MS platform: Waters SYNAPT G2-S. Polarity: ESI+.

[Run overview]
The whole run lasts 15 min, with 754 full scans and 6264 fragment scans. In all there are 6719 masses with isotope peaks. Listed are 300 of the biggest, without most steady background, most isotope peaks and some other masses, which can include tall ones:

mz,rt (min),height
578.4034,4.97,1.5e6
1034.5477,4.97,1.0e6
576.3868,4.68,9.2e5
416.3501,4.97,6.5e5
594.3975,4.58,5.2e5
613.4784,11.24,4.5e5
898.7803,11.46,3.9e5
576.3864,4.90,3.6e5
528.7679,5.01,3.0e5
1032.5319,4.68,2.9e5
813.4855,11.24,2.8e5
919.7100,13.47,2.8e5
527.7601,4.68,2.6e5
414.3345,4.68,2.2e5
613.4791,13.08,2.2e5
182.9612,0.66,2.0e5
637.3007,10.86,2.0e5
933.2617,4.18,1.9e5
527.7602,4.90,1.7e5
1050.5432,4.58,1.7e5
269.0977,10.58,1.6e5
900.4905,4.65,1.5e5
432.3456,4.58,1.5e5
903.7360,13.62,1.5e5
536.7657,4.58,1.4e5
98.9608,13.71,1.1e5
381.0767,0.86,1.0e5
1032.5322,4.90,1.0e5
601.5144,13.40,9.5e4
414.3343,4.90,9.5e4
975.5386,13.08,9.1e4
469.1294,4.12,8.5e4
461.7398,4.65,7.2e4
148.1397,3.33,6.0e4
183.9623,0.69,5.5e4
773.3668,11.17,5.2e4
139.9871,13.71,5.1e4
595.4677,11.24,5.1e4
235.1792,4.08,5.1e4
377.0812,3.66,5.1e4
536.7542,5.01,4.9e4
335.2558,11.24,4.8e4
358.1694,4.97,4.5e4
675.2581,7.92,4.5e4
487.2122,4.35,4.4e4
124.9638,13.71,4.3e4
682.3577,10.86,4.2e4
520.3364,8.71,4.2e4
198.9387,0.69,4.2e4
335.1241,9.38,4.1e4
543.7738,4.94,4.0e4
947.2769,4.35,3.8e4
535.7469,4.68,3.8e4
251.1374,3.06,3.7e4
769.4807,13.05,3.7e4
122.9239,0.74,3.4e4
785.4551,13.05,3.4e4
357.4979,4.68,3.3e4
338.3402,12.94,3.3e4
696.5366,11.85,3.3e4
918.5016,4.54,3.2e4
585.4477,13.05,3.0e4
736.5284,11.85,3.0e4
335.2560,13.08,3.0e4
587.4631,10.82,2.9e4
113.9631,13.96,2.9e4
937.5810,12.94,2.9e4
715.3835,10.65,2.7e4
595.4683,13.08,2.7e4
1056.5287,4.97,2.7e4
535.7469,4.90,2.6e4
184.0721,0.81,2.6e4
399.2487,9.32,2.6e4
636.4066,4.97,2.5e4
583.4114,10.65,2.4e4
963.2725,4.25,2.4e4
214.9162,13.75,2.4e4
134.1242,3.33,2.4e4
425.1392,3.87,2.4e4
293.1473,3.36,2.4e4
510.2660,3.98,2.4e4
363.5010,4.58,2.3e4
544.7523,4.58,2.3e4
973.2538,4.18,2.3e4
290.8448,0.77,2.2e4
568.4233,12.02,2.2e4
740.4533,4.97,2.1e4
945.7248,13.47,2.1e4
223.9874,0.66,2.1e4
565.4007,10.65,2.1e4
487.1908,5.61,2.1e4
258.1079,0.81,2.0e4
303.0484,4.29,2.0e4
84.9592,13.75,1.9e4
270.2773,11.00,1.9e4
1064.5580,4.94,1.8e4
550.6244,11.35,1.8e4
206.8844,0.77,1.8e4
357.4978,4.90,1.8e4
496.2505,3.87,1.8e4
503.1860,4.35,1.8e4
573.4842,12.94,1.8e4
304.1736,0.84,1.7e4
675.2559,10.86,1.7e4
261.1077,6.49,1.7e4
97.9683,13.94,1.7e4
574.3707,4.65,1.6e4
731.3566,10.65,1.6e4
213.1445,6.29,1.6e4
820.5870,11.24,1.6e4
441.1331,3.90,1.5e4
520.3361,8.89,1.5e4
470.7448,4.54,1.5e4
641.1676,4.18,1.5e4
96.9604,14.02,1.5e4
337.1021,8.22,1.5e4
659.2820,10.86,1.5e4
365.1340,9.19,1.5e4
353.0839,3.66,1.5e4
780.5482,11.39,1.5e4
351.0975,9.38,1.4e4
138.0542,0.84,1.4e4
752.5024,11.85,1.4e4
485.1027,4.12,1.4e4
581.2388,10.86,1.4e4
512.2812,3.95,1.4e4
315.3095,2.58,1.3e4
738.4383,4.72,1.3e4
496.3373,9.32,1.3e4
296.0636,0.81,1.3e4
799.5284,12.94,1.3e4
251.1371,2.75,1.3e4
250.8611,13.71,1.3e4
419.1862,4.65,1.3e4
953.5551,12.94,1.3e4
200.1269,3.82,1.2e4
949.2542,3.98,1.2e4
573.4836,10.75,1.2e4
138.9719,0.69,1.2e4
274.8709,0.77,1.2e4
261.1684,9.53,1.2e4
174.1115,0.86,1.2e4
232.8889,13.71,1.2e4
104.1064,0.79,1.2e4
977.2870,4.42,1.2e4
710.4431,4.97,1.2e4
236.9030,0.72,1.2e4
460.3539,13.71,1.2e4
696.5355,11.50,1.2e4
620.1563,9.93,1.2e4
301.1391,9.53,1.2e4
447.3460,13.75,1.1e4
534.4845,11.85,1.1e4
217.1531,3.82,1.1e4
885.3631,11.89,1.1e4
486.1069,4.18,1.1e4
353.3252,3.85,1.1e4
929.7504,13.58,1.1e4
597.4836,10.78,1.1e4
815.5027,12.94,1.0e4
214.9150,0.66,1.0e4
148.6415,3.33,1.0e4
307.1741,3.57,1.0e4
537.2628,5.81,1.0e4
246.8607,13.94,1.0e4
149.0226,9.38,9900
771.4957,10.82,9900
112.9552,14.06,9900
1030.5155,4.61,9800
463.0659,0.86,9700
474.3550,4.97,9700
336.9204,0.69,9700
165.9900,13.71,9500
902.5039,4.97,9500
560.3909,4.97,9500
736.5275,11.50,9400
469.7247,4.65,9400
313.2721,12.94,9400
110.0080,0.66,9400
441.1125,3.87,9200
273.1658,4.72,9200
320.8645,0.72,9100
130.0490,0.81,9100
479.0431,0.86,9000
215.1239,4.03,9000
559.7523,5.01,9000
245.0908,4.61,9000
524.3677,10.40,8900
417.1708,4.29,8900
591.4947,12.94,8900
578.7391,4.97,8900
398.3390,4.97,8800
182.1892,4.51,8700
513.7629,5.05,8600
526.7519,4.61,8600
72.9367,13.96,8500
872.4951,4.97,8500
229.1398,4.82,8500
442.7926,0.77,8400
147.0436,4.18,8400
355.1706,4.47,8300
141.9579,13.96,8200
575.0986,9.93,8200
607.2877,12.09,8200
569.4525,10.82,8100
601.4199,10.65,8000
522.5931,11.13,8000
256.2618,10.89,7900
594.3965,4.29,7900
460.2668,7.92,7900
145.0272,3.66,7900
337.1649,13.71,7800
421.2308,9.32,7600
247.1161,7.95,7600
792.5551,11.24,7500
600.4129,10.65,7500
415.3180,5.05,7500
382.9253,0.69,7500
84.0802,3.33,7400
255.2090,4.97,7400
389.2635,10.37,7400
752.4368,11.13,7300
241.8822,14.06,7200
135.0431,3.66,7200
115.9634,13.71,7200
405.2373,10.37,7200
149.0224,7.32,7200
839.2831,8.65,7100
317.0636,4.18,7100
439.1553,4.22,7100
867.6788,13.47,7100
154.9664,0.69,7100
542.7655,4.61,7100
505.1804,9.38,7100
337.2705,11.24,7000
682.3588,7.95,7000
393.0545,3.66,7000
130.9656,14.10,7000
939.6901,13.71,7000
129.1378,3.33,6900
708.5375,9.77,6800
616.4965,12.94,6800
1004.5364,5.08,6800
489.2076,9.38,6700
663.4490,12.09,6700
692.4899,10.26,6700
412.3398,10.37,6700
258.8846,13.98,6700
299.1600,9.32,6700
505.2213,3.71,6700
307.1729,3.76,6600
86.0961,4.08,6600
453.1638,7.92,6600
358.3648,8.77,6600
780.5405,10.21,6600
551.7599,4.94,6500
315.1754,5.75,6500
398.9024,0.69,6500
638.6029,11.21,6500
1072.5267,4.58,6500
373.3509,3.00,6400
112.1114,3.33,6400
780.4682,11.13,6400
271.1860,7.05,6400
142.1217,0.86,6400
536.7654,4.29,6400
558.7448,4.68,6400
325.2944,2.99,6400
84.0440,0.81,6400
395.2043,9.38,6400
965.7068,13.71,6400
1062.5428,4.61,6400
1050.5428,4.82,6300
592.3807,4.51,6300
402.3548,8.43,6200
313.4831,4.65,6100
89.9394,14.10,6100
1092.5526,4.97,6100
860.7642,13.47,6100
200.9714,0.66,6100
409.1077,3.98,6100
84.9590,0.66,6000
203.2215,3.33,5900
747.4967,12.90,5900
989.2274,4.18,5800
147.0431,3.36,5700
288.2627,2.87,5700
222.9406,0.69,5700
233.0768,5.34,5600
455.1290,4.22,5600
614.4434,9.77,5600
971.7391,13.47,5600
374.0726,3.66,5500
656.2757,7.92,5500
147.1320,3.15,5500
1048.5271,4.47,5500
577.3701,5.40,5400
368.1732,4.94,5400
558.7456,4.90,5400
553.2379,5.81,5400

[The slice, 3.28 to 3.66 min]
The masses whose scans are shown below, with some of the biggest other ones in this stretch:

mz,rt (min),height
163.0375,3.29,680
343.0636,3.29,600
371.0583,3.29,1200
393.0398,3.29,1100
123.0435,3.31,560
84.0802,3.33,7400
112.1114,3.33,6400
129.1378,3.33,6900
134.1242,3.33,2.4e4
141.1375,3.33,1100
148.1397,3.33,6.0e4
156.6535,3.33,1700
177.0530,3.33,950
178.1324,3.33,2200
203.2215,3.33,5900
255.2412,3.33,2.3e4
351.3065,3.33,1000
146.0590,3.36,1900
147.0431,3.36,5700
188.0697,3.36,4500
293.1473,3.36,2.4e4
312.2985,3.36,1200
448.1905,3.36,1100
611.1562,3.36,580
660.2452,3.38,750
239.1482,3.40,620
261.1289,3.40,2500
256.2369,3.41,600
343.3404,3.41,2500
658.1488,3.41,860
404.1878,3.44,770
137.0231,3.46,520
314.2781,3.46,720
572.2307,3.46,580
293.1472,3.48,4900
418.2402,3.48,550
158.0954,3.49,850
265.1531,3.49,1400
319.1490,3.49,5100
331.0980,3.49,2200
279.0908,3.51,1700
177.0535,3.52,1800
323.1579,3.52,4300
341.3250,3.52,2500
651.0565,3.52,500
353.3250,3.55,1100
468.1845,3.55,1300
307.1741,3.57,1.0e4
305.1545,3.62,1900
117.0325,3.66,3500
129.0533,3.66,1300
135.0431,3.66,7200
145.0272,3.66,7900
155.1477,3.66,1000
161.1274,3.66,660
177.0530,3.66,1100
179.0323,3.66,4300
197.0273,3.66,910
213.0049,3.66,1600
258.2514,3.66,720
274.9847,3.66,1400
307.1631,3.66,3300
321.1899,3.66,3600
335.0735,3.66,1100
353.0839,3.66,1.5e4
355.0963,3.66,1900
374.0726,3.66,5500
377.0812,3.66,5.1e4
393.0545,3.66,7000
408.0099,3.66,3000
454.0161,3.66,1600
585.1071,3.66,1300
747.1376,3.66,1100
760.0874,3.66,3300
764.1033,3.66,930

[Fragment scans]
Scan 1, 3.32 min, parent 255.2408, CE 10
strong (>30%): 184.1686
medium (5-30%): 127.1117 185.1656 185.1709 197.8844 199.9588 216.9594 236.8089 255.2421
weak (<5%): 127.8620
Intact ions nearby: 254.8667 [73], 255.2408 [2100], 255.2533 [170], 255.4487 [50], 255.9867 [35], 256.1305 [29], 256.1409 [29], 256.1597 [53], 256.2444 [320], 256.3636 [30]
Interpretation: Tentative composition C15H31N2O+. Confidence 0.59.
Peak assignments:
127.1117 C8H15O+
184.1686 C11H22NO+
255.2421 precursor

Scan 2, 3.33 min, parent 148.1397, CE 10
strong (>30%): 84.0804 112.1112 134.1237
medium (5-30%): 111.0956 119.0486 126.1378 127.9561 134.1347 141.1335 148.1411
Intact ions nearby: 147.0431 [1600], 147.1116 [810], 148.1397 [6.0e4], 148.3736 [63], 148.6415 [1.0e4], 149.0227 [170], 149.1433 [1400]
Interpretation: Unassigned.

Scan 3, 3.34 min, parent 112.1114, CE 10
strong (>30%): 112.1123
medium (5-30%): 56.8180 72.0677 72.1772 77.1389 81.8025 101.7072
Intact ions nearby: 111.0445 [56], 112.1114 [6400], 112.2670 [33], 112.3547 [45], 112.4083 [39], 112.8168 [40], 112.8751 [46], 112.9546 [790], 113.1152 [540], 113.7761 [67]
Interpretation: Tentative composition C7H14N+. This ion alone may not settle the call. Some main peaks are unassigned, so the spectrum may be mixed.

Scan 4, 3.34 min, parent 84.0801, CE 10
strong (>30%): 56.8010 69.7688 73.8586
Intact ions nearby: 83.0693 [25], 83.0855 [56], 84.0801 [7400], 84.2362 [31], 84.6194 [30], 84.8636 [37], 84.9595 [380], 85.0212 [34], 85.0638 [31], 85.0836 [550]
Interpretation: Composition C5H10N+; not identified further. Possibly formed in the source. Some main peaks are unassigned, so the spectrum may be mixed.

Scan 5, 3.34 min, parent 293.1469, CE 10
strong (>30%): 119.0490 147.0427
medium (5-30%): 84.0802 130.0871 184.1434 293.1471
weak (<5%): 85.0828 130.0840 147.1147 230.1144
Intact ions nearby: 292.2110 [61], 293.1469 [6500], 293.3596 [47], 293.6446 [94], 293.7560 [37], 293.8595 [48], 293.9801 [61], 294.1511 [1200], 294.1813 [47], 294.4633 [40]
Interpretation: Likely formula C15H20N2O4 ([M+H]+, ion C15H21N2O4+). Confidence 0.93. Likely class: Cinnamic acids and derivatives. A better scan would help confirm this.
Peak assignments:
84.0802 C5H10N+
119.0490 C8H7O+
147.0427 C9H7O2+
293.1471 precursor
Candidates for C15H20N2O4 [M+H]+, with the chance of each:
22% NC(CCCCNC(=O)C=Cc1ccc(O)cc1)C(=O)O (in silico)
78% something else

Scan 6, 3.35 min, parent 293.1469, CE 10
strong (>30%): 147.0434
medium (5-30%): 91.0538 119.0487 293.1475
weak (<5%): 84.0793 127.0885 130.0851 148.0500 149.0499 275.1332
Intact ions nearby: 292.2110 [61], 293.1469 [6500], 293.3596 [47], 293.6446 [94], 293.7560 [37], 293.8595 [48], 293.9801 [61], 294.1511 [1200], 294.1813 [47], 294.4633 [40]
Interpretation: Likely formula C15H20N2O4 ([M+H]+, ion C15H21N2O4+). Confidence 0.97. Likely class: Cinnamic acids and derivatives.
Peak assignments:
91.0538 C7H7+
119.0487 C8H7O+
147.0434 C9H7O2+
293.1475 precursor
Candidates for C15H20N2O4 [M+H]+, with the chance of each:
14% NC(CCCCNC(=O)C=Cc1ccc(O)cc1)C(=O)O (in silico)
86% something else

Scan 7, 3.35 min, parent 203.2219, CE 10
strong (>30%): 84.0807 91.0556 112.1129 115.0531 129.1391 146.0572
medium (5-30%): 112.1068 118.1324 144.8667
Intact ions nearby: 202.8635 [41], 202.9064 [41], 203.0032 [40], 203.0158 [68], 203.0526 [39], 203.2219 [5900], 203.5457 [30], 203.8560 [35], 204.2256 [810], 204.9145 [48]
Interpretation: Composition C10H27N4+; not identified further. A better scan would help confirm this. Some main peaks are unassigned, so the spectrum may be mixed.

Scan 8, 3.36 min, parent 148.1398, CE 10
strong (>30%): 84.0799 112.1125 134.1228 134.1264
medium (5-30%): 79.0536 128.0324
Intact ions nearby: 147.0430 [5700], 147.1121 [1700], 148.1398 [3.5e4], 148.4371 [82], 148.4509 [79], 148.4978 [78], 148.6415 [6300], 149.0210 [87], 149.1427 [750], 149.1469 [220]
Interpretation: Not annotated.

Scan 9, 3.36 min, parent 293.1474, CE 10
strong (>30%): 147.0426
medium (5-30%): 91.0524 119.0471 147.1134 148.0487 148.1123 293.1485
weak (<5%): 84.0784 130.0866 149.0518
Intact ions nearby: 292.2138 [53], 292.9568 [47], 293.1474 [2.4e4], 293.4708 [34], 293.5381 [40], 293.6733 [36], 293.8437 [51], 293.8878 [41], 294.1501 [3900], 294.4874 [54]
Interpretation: Likely formula C15H20N2O4 ([M+H]+, ion C15H21N2O4+). Confidence 0.92. Likely class: Cinnamic acids and derivatives. A better scan would help confirm this.
Peak assignments:
130.0866 C6H12NO2+
147.0426 C9H7O2+
148.1123 C10H14N+
293.1485 precursor
Candidates for C15H20N2O4 [M+H]+, with the chance of each:
13% NC(CCCCNC(=O)C=Cc1ccc(O)cc1)C(=O)O (in silico)
87% something else

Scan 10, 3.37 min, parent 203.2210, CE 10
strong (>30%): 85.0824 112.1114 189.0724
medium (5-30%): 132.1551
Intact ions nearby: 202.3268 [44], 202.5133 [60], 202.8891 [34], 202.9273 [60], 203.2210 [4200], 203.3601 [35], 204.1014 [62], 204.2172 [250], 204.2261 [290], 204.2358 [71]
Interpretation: Composition C10H27N4+; not identified further. A better scan would help confirm this. Some main peaks are unassigned, so the spectrum may be mixed.

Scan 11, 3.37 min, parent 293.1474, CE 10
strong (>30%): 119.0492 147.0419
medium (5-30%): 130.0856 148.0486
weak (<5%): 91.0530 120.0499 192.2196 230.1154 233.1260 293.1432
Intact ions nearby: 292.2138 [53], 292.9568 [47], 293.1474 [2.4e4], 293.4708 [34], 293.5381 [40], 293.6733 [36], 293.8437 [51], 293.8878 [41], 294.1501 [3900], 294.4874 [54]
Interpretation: Likely formula C15H20N2O4 ([M+H]+, ion C15H21N2O4+).

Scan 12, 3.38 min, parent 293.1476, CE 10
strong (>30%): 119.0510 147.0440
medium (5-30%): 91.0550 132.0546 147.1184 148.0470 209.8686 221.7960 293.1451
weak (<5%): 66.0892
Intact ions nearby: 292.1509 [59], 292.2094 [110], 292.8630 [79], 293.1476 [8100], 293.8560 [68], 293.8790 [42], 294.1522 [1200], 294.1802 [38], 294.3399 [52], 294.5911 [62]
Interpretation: Likely formula C15H20N2O4 ([M+H]+, ion C15H21N2O4+). Confidence 0.93. Likely class: Cinnamic acids and derivatives. A better scan would help confirm this.
Peak assignments:
147.0440 C9H7O2+
293.1451 precursor
Candidates for C15H20N2O4 [M+H]+, with the chance of each:
22% NC(CCCCNC(=O)C=Cc1ccc(O)cc1)C(=O)O (in silico)
78% something else

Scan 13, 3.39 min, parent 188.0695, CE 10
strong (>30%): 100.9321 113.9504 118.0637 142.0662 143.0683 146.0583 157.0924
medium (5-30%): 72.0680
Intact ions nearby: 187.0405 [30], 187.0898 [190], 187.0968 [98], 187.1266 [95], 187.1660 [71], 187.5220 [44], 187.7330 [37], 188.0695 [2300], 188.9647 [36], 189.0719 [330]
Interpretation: Composition C11H10NO2+; not identified further. Some main peaks are unassigned, so the spectrum may be mixed.

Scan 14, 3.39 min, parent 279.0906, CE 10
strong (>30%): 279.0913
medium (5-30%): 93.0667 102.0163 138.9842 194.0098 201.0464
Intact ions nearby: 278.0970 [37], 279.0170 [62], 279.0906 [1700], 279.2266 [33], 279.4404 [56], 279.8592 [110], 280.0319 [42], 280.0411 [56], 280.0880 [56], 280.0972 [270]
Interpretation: Composition C18H16OP+; not identified further. A better scan would help confirm this.

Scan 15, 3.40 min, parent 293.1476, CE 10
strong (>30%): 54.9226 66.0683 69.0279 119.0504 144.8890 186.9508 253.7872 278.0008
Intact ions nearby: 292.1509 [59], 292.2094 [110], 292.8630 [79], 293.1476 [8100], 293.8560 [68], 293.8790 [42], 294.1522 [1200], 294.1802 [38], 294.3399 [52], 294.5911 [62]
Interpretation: Composition C15H21N2O4+; not identified further. A better scan would help confirm this. Some main peaks are unassigned, so the spectrum may be mixed.

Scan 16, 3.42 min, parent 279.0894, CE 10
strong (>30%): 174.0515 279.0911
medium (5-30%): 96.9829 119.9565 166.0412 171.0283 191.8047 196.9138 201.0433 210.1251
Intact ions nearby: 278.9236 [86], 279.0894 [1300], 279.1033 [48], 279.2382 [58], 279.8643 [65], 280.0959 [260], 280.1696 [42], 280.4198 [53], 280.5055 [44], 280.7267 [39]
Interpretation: Tentative composition C18H16OP+. A better scan would help confirm this. Some main peaks are unassigned, so the spectrum may be mixed.

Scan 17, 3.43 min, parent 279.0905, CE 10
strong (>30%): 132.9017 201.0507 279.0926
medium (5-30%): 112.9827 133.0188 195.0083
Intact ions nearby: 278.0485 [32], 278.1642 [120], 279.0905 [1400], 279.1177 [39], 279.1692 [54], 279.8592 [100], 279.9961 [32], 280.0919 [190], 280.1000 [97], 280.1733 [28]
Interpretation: Tentative composition C18H16OP+.

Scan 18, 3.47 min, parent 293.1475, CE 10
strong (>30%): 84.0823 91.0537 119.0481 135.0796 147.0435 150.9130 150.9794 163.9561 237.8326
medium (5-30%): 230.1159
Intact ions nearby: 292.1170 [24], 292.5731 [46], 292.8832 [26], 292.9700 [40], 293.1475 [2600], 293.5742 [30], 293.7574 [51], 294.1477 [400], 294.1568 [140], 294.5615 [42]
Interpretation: Tentative composition C15H21N2O4+. Confidence 0.77.
Peak assignments:
91.0537 C7H7+
119.0481 C8H7O+
135.0796 C9H11O+
147.0435 C9H7O2+
230.1159 C14H16NO2+

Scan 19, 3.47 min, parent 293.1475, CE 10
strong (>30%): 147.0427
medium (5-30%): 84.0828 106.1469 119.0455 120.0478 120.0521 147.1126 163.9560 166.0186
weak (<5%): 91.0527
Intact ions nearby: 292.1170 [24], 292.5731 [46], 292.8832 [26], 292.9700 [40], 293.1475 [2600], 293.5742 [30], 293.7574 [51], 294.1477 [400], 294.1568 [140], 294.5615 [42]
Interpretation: Likely formula C15H20N2O4 ([M+H]+, ion C15H21N2O4+). Confidence 0.96. Likely class: Cinnamic acids and derivatives.
Peak assignments:
119.0455 C3H7N2O3+
147.0427 C9H7O2+
147.1126 C6H15N2O2+
Candidates for C15H20N2O4 [M+H]+, with the chance of each:
25% NC(CCCCNC(=O)C=Cc1ccc(O)cc1)C(=O)O (in silico)
75% something else

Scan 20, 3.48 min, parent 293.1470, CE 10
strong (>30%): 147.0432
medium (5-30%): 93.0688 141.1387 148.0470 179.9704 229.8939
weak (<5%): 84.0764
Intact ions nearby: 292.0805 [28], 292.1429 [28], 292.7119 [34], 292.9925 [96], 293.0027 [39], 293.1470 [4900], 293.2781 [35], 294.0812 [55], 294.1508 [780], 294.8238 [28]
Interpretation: Likely formula C15H20N2O4 ([M+H]+, ion C15H21N2O4+). Confidence 0.93. Likely class: Cinnamic acids and derivatives. A better scan would help confirm this.
Peak assignments:
93.0688 C7H9+
141.1387 C8H17N2+
147.0432 C9H7O2+
Candidates for C15H20N2O4 [M+H]+, with the chance of each:
22% NC(CCCCNC(=O)C=Cc1ccc(O)cc1)C(=O)O (in silico)
78% something else

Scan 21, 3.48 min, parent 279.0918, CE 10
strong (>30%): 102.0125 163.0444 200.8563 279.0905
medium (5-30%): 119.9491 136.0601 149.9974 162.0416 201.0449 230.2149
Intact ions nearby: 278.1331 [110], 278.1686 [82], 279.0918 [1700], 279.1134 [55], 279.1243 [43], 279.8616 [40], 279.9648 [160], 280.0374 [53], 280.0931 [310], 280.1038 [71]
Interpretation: Composition C18H16OP+; not identified further. A better scan would help confirm this. Some main peaks are unassigned, so the spectrum may be mixed.

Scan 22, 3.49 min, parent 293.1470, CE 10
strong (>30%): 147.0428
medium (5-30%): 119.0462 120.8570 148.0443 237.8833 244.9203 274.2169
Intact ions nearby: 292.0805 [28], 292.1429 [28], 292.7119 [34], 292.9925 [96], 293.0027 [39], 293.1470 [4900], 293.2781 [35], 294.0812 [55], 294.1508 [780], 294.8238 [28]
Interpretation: Likely formula C15H20N2O4 ([M+H]+, ion C15H21N2O4+). Confidence 0.93. Likely class: Cinnamic acids and derivatives. A better scan would help confirm this.
Peak assignments:
147.0428 C9H7O2+
Candidates for C15H20N2O4 [M+H]+, with the chance of each:
22% NC(CCCCNC(=O)C=Cc1ccc(O)cc1)C(=O)O (in silico)
78% something else

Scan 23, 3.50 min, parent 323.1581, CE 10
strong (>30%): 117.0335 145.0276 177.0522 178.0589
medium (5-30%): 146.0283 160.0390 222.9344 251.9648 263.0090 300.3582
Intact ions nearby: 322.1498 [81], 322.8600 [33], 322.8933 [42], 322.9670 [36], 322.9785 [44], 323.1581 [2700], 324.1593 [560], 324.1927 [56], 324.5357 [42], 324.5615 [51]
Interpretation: Composition C16H23N2O5+; not identified further.

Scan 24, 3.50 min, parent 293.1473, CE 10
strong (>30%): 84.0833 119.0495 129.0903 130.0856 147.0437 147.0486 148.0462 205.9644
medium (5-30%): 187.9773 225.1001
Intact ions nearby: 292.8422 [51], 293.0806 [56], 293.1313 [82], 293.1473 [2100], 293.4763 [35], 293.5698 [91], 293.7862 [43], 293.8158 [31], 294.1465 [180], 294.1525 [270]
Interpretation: Tentative composition C15H21N2O4+. Confidence 0.65.
Peak assignments:
119.0495 C8H7O+
129.0903 C7H13O2+
130.0856 C6H12NO2+
147.0437 C9H7O2+
225.1001 C14H13N2O+
Candidates for C15H20N2O4 [M+H]+, with the chance of each:
11% NCCCCC(NC(=O)C=Cc1ccc(O)cc1)C(=O)O (in silico)
4% NC(CCCCNC(=O)C=Cc1ccc(O)cc1)C(=O)O (in silico)
85% something else

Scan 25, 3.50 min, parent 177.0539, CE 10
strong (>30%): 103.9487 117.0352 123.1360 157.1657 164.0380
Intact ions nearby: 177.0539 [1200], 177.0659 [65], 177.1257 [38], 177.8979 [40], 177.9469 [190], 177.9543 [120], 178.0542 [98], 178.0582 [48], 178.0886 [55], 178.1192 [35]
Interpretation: Tentative composition C10H9O3+. Possibly formed in the source. Some main peaks are unassigned, so the spectrum may be mixed.

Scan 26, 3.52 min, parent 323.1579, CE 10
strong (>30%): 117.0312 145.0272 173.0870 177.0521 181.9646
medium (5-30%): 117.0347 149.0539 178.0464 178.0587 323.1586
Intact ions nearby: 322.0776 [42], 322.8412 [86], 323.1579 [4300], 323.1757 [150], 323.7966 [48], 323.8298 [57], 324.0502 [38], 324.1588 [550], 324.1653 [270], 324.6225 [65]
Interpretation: Tentative composition C16H23N2O5+.

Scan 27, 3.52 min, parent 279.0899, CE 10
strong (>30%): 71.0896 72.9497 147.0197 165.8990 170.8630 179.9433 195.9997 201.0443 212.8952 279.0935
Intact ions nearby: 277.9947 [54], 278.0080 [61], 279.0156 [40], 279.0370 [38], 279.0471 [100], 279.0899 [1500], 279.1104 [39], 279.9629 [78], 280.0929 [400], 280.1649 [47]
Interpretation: Tentative composition C18H16OP+. A better scan would help confirm this. Some main peaks are unassigned, so the spectrum may be mixed.

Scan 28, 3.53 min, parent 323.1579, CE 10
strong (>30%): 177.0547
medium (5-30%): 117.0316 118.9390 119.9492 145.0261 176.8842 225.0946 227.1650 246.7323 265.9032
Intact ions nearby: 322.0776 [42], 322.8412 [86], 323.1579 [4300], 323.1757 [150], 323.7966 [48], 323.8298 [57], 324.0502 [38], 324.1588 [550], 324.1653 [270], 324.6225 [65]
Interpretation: Tentative composition C16H23N2O5+. A better scan would help confirm this. Confidence 0.84.
Peak assignments:
177.0547 C10H9O3+

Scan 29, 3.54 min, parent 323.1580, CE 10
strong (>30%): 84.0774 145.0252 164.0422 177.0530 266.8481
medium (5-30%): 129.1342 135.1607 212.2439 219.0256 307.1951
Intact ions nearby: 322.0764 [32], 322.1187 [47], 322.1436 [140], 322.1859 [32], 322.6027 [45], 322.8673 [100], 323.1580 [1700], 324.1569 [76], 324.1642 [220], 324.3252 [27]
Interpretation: Tentative composition C16H23N2O5+. A better scan would help confirm this.

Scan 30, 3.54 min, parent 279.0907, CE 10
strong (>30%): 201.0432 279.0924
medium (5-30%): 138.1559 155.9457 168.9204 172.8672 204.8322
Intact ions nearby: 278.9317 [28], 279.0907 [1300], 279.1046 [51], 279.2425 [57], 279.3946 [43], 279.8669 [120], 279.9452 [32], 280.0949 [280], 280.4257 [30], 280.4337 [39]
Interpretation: Tentative composition C18H16OP+. Some main peaks are unassigned, so the spectrum may be mixed.

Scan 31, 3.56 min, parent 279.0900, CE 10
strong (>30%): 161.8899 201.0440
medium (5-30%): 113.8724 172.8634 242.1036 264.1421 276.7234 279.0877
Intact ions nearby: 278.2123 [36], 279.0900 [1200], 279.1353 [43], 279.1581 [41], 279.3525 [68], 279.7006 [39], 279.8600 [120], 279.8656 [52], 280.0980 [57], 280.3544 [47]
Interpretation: Composition C18H16OP+; not identified further. A better scan would help confirm this. Some main peaks are unassigned, so the spectrum may be mixed.

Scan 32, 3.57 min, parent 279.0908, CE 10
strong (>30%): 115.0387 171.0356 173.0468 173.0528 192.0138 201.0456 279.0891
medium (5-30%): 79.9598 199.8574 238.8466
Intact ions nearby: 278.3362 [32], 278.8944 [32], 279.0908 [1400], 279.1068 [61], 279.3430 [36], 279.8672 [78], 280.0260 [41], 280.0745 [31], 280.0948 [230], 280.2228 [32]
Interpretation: Precursor loses C6H6 to 201.0456.

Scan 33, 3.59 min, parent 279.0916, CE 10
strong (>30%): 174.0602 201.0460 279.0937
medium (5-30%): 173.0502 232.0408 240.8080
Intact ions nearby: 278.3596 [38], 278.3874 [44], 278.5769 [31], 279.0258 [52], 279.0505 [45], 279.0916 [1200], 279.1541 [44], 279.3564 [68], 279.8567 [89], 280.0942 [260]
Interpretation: Tentatively Triphenylphosphine oxide, O=P(c1ccccc1)(c1ccccc1)c1ccccc1 (C18H15OP, [M+H]+). A better scan would help confirm this. Confidence 0.57.
Peak assignments:
201.0460 C12H10OP+
279.0937 precursor
Candidates for C18H15OP [M+H]+, with the chance of each:
57% Triphenylphosphine oxide, O=P(c1ccccc1)(c1ccccc1)c1ccccc1
43% something else

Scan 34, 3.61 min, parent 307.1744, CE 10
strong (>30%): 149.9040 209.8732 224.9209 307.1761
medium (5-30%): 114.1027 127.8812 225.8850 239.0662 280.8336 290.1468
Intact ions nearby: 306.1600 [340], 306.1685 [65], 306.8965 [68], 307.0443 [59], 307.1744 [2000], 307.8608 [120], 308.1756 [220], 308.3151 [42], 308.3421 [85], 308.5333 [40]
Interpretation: Composition C15H23N4O3+; not identified further. A better scan would help confirm this. Some main peaks are unassigned, so the spectrum may be mixed.

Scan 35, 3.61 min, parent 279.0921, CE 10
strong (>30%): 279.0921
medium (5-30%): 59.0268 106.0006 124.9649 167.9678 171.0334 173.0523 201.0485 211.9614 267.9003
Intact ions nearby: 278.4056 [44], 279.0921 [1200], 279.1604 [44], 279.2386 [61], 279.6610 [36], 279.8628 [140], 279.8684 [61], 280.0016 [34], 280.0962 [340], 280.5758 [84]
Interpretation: Tentative composition C18H16OP+.

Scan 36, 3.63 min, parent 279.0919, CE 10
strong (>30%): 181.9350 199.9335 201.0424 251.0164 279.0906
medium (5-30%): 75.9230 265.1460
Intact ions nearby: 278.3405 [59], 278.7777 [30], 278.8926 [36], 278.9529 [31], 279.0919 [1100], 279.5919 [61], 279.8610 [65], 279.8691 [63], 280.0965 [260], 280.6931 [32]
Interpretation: Tentative composition C18H16OP+. Some main peaks are unassigned, so the spectrum may be mixed.

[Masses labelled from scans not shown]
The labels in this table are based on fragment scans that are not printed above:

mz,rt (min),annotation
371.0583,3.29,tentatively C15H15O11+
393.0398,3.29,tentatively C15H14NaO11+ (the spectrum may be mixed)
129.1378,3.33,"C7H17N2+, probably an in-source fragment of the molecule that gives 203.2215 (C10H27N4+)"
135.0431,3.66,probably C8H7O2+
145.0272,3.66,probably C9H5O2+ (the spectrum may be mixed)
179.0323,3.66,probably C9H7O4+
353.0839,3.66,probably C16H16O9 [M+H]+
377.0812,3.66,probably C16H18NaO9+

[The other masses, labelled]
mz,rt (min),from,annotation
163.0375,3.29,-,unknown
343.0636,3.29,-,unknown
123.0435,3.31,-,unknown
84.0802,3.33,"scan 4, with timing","C5H10N+, probably an in-source fragment of the molecule that gives 203.2215 (C10H27N4+)"
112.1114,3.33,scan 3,tentatively C7H14N+ (the spectrum may be mixed)
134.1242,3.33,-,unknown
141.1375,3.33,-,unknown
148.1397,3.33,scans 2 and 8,unknown
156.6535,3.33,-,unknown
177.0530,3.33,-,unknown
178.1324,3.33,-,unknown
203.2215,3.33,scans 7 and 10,probably C10H27N4+ (the spectrum may be mixed)
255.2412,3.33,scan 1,tentatively C15H31N2O+
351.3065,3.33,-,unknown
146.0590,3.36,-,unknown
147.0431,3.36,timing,probably an in-source fragment of the molecule that gives 293.1473 (C15H20N2O4)
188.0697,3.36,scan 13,probably C11H10NO2+ (the spectrum may be mixed)
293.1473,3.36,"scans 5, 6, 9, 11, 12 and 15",probably C15H20N2O4 [M+H]+
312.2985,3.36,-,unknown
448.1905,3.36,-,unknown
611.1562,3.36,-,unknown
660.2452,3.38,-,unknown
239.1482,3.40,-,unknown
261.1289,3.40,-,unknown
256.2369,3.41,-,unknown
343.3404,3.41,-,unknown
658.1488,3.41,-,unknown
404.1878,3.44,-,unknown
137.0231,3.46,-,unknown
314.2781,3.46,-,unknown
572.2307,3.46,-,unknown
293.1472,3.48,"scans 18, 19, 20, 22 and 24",probably C15H20N2O4 [M+H]+
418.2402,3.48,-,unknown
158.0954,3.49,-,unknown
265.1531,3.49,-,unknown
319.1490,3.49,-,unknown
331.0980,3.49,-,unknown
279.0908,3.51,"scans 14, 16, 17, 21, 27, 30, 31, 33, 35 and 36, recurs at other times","tentatively Triphenylphosphine oxide, C18H15OP [M+H]+, usually a lab contaminant (perhaps background, or a peak's tail)"
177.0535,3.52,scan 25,tentatively C10H9O3+ (the spectrum may be mixed)
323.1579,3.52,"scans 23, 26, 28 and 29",probably C16H23N2O5+
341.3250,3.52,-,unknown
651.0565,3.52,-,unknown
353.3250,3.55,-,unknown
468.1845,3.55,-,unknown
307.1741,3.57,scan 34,probably C15H23N4O3+ (the spectrum may be mixed)
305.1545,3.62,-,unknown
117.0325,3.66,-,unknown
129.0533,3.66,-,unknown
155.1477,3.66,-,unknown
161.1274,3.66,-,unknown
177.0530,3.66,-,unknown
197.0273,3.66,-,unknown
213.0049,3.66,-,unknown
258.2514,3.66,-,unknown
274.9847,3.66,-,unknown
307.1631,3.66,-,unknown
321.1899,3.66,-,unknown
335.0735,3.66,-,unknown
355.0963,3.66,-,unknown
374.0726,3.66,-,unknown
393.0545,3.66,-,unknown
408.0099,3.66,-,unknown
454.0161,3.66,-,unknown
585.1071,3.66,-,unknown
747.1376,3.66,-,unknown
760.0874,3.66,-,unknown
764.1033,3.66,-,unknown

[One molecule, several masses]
- At 3.36 min, 2 masses probably come from one molecule, C15H20N2O4: 293.1473 [M+H]+ and 147.0431 fragment.